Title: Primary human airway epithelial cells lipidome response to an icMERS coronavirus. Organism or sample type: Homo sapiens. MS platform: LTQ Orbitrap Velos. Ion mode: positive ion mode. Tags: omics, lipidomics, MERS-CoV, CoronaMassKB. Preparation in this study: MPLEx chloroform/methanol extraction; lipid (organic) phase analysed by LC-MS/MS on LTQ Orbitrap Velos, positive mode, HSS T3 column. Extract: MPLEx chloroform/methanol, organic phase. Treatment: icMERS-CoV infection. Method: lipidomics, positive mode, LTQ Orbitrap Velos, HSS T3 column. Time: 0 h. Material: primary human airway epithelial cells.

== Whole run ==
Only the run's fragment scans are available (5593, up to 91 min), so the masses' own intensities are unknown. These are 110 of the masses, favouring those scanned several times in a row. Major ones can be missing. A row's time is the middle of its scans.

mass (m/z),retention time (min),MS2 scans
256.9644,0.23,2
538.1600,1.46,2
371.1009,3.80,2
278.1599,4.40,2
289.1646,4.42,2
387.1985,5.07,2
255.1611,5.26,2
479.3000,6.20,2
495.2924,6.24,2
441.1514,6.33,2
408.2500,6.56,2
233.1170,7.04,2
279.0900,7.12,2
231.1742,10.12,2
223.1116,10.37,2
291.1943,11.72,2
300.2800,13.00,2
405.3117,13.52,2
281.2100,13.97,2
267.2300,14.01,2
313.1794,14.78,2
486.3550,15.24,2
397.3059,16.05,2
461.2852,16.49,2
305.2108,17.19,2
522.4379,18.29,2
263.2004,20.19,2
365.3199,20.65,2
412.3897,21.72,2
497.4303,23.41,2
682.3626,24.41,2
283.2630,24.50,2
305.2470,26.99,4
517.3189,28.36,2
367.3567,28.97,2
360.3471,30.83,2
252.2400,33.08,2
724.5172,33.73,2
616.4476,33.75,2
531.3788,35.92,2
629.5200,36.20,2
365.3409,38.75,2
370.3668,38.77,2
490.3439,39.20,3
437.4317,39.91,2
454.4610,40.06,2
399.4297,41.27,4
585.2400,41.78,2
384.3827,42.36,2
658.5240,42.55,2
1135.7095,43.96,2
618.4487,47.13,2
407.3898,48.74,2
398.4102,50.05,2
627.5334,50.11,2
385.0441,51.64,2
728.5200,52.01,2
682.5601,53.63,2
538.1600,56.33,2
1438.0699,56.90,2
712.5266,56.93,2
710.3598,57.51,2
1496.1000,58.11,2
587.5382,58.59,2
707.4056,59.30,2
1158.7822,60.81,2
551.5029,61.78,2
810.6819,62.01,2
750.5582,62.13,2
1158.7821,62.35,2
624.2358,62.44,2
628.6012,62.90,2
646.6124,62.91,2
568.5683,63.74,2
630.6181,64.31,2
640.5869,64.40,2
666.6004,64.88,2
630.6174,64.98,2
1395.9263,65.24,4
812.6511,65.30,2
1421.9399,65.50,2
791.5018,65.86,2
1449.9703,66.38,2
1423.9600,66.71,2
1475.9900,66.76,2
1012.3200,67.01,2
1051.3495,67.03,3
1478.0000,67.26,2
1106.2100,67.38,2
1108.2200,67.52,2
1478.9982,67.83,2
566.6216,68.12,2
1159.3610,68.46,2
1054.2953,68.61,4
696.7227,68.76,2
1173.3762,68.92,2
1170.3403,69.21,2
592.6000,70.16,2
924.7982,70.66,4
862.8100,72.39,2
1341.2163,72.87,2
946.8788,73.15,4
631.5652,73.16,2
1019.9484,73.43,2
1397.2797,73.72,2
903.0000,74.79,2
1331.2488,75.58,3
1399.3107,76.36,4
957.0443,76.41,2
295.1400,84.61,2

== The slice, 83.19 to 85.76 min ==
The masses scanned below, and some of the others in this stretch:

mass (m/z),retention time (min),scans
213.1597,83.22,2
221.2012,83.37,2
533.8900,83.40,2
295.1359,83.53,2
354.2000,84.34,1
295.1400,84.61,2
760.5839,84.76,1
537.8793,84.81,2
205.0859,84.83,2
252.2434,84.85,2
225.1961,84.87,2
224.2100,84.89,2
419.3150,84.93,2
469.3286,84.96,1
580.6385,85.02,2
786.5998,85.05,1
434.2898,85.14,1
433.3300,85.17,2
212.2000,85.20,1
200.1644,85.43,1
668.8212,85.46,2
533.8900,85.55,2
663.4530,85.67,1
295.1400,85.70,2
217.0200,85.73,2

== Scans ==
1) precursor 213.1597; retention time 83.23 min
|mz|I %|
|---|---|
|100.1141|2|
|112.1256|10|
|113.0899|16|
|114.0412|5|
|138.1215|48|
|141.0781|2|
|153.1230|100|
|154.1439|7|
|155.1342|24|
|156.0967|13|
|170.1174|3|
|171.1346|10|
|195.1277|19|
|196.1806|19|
Ion formula C11H21N2O2+; adduct and structure open. A better scan would help confirm this. Some main peaks are unassigned, so the spectrum may be mixed.

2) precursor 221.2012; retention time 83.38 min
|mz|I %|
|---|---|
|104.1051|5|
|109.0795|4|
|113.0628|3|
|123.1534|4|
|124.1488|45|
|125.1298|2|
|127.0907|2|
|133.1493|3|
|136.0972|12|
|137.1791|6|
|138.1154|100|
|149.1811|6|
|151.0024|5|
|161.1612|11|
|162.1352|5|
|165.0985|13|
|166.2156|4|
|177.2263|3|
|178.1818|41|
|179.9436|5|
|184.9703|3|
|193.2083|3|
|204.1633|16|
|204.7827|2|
Ion formula probably C14H25N2+. Some main peaks are unassigned, so the spectrum may be mixed.

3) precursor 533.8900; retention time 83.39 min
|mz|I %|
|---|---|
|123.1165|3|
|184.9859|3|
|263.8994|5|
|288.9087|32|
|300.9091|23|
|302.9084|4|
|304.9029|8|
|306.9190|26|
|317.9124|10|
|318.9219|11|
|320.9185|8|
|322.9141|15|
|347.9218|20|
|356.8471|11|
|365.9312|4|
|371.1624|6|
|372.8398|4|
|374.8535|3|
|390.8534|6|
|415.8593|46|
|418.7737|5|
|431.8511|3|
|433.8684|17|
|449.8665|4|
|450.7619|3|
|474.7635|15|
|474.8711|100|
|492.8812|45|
Likely inorganic or metal-containing ion.

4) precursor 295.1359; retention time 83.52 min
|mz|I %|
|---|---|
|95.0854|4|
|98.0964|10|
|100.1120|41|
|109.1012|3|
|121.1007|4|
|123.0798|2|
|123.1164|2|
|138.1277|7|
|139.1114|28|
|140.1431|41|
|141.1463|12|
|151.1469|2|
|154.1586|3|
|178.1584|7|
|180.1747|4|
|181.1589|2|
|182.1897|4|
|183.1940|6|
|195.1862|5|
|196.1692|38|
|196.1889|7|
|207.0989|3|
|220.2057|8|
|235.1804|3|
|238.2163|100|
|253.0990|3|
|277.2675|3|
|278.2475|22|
By mass alone: 100.1120 C6H14N+, 98.0964 C6H12N+.

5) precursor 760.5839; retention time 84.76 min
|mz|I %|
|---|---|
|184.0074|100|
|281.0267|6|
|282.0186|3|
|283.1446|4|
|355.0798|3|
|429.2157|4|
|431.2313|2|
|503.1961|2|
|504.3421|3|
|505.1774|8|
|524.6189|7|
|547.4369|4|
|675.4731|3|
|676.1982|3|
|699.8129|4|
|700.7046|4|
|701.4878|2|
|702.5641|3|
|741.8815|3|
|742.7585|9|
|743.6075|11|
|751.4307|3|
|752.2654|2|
Ion formula C42H83NO8P+; adduct and structure open.

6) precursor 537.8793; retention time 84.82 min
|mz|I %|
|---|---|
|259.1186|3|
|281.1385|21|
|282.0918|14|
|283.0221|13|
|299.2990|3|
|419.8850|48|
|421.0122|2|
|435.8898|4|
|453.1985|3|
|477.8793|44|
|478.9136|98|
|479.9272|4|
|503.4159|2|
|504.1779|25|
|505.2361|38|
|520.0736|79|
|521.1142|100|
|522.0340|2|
Likely inorganic or metal-containing ion. A better scan would help confirm this.

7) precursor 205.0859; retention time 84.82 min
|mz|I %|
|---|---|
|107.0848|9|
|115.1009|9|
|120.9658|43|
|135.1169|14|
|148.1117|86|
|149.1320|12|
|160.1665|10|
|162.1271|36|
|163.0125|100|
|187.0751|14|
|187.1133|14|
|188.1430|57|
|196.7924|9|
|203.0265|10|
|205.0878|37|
Ion formula probably C12H13O3+. The call may need more than this one scan.

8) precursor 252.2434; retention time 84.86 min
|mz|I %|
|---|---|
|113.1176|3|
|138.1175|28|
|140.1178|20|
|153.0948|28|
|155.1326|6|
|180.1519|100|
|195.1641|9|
Ion formula C15H30N3+; adduct and structure open. A better scan would help confirm this. Some main peaks are unassigned, so the spectrum may be mixed.

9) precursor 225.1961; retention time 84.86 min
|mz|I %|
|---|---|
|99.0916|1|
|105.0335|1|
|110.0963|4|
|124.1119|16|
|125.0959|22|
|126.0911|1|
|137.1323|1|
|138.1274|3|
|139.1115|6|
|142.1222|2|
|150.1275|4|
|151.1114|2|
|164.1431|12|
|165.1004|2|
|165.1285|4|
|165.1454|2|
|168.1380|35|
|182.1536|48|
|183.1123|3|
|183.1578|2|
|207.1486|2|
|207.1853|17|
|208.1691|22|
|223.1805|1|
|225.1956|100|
C13H25N2O+; most likely C13H24N2O as [M+H]+. No structure assigned.
Fragment ions:
  m/z 225.1956 precursor
  m/z 208.1691 C13H22NO+ (NH3 lost)
  m/z 207.1853 C13H23N2+ (H2O lost)
  m/z 182.1536 C11H20NO+ (C2H5N lost)
  m/z 168.1380 C10H18NO+ (C3H7N lost)
  m/z 164.1431 C11H18N+ (C2H7NO lost)
  m/z 151.1114 C10H15O+ (C3H10N2 lost)
  m/z 150.1275 C10H16N+ (C3H9NO lost)
  m/z 142.1222 C8H16NO+ (C5H9N lost)
  m/z 139.1115 C9H15O+ (C4H10N2 lost)
  m/z 138.1274 C9H16N+ (C4H9NO lost)
  m/z 125.0959 C8H13O+
  m/z 124.1119 C8H14N+
  m/z 110.0963 C7H12N+

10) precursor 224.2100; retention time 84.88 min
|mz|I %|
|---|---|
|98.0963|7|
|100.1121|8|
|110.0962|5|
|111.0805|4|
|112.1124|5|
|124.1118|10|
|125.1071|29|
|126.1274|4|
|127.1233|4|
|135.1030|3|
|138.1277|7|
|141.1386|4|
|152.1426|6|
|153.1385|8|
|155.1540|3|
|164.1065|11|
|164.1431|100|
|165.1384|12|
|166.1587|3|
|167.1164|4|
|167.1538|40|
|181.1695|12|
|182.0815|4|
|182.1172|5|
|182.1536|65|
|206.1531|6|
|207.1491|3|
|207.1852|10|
By mass alone: 167.1538 C10H19N2+, 165.1384 C10H17N2+, 164.1431 C11H18N+, 153.1385 C9H17N2+, 152.1426 C10H18N+, 125.1071 C7H13N2+, 124.1118 C8H14N+, 100.1121 C6H14N+.

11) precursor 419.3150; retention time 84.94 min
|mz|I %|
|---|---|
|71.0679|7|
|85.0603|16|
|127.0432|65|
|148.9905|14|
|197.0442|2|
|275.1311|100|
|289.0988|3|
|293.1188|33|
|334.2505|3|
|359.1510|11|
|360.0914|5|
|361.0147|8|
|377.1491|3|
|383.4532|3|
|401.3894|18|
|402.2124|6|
Ion formula probably C26H43O4+. A better scan would help confirm this. Some main peaks are unassigned, so the spectrum may be mixed.

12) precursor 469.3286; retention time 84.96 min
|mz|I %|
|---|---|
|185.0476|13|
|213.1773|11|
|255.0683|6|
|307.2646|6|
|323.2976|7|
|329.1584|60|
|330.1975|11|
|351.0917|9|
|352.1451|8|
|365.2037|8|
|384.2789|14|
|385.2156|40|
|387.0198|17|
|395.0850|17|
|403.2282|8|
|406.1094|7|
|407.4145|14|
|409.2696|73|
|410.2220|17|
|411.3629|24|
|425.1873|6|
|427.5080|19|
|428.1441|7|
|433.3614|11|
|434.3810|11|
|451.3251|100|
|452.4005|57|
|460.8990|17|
Ion formula probably C28H46NaO4+. Another ion of the same compound would help confirm this.

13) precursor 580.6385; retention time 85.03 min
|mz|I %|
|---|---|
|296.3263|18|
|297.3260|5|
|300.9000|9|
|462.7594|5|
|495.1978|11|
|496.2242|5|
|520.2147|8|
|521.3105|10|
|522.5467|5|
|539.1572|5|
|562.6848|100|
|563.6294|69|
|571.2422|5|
Ion formula probably C39H82NO+. A better scan would help confirm this.

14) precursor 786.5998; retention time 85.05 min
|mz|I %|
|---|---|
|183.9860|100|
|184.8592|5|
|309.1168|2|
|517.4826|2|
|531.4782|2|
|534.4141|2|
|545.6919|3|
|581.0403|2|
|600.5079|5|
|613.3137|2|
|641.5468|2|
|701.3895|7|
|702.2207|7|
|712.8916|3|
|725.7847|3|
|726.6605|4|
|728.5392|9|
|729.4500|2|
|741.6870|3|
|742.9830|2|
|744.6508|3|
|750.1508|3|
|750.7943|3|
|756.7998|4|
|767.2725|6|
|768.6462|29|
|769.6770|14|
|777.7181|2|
Ion formula probably C44H85NO8P+.

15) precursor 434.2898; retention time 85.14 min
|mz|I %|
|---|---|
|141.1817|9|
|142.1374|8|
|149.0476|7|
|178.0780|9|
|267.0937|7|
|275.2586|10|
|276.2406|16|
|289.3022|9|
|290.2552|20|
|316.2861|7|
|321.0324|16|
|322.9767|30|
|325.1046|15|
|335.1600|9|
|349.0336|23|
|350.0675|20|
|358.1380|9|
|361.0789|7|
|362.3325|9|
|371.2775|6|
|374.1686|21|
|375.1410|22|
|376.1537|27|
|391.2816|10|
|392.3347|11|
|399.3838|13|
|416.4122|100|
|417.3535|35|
Ion formula probably C25H40NO5+. Some main peaks are unassigned, so the spectrum may be mixed.

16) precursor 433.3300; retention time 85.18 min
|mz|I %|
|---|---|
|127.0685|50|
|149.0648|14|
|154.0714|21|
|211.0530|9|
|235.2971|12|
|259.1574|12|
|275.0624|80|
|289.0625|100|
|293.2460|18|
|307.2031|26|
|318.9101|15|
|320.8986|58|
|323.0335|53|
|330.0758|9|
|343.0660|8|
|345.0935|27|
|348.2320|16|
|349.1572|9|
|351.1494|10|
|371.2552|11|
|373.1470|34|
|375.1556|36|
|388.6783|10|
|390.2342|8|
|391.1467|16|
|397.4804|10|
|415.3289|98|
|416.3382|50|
Ion formula probably C27H45O4+. Some main peaks are unassigned, so the spectrum may be mixed.

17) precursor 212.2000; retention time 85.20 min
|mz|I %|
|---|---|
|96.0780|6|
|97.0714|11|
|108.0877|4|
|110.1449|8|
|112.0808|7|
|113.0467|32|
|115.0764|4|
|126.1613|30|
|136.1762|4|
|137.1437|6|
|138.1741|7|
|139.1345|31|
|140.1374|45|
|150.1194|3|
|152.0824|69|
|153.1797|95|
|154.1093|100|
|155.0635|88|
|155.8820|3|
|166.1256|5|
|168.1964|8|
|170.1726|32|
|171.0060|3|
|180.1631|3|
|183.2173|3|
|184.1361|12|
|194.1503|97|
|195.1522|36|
Ion formula probably C13H26NO+. A better scan would help confirm this. Some main peaks are unassigned, so the spectrum may be mixed.

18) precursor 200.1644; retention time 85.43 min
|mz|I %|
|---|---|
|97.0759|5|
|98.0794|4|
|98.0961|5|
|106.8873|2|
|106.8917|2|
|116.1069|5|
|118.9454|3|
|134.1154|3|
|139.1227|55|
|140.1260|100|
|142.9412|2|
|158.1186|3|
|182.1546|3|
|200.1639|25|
Ion formula probably C11H22NO2+. A better scan would help confirm this.

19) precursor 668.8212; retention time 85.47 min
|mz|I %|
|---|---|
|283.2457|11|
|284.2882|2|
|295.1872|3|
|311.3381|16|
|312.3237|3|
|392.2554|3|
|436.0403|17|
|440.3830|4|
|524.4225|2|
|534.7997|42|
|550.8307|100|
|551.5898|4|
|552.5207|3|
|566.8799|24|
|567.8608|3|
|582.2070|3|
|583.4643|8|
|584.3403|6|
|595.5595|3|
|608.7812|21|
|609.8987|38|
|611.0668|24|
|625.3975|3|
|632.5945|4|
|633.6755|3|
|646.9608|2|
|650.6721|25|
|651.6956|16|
Likely inorganic or metal-containing ion. A better scan would help confirm this.

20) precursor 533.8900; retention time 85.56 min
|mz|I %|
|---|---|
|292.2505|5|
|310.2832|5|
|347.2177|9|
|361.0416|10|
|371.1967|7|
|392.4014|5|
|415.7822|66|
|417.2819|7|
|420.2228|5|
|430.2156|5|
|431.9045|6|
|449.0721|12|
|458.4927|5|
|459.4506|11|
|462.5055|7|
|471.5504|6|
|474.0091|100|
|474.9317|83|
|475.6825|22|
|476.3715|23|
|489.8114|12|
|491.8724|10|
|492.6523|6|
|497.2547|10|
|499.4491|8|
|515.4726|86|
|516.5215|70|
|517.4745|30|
Likely inorganic or metal-containing ion. A better scan would help confirm this.

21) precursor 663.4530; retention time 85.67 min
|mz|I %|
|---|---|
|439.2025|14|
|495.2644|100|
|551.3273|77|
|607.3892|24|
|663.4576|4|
Likely Tris(2,4-di-tert-butylphenyl)phosphate, CC(C)(C)c1ccc(OP(=O)(Oc2ccc(C(C)(C)C)cc2C(C)(C)C)Oc2ccc(C(C)(C)C)cc2C(C)(C)C)c(C(C)(C)C)c1 (C42H63O4P, [M+H]+).
Fragment ions:
  m/z 663.4576 precursor
  m/z 607.3892 C38H56O4P+ (C4H8 lost)
  m/z 551.3273 C34H48O4P+
  m/z 495.2644 C30H40O4P+
  m/z 439.2025 C26H32O4P+
Chance of each structure for C42H63O4P [M+H]+:
  Tris(2,4-di-tert-butylphenyl)phosphate, CC(C)(C)c1ccc(OP(=O)(Oc2ccc(C(C)(C)C)cc2C(C)(C)C)Oc2ccc(C(C)(C)C)cc2C(C)(C)C)c(C(C)(C)C)c1 0.80
  tris(3,5-ditert-butylphenyl) phosphate, CC(C)(C)c1cc(OP(=O)(Oc2cc(C(C)(C)C)cc(C(C)(C)C)c2)Oc2cc(C(C)(C)C)cc(C(C)(C)C)c2)cc(C(C)(C)C)c1 0.04
  something else 0.16

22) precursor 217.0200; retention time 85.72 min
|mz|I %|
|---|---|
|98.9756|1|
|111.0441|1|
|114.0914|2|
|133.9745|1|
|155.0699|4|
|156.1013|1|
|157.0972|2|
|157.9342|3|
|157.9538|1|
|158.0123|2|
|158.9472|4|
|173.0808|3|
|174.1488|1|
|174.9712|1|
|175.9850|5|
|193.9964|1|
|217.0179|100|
Unassigned.

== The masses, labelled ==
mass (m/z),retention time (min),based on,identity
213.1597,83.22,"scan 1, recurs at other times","probably C11H21N2O2+ (the spectrum may be mixed) (perhaps background, or a peak's tail)"
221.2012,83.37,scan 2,tentatively C14H25N2+ (the spectrum may be mixed)
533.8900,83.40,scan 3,probably an inorganic or metal-containing ion
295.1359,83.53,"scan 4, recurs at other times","unlabelled (perhaps background, or a peak's tail)"
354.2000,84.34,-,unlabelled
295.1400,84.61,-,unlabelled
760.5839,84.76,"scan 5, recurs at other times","C42H83NO8P+ (perhaps background, or a peak's tail)"
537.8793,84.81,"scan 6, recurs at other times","probably an inorganic or metal-containing ion (perhaps background, or a peak's tail)"
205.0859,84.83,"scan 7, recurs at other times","tentatively C12H13O3+ (perhaps background, or a peak's tail)"
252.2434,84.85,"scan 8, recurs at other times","probably C15H30N3+ (the spectrum may be mixed) (perhaps background, or a peak's tail)"
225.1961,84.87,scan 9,probably C13H24N2O [M+H]+
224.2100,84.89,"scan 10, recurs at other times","unlabelled (perhaps background, or a peak's tail)"
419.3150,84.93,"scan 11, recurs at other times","tentatively C26H43O4+ (the spectrum may be mixed) (perhaps background, or a peak's tail)"
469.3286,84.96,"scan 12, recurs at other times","tentatively C28H46NaO4+ (perhaps background, or a peak's tail)"
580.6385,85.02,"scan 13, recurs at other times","tentatively C39H82NO+ (perhaps background, or a peak's tail)"
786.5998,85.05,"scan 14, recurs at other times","tentatively C44H85NO8P+ (perhaps background, or a peak's tail)"
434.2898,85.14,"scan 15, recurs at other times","tentatively C25H40NO5+ (the spectrum may be mixed) (perhaps background, or a peak's tail)"
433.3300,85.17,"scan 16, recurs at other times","tentatively C27H45O4+ (the spectrum may be mixed) (perhaps background, or a peak's tail)"
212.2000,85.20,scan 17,tentatively C13H26NO+ (the spectrum may be mixed)
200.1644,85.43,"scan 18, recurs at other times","tentatively C11H22NO2+ (perhaps background, or a peak's tail)"
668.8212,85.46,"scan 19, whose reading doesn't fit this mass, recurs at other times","unlabelled (perhaps background, or a peak's tail)"
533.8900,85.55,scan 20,probably an inorganic or metal-containing ion
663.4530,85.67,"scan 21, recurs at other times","likely Tris(2,4-di-tert-butylphenyl)phosphate, C42H63O4P [M+H]+, usually a lab contaminant (perhaps background, or a peak's tail)"
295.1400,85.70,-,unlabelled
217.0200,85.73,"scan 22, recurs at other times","unlabelled (perhaps background, or a peak's tail)"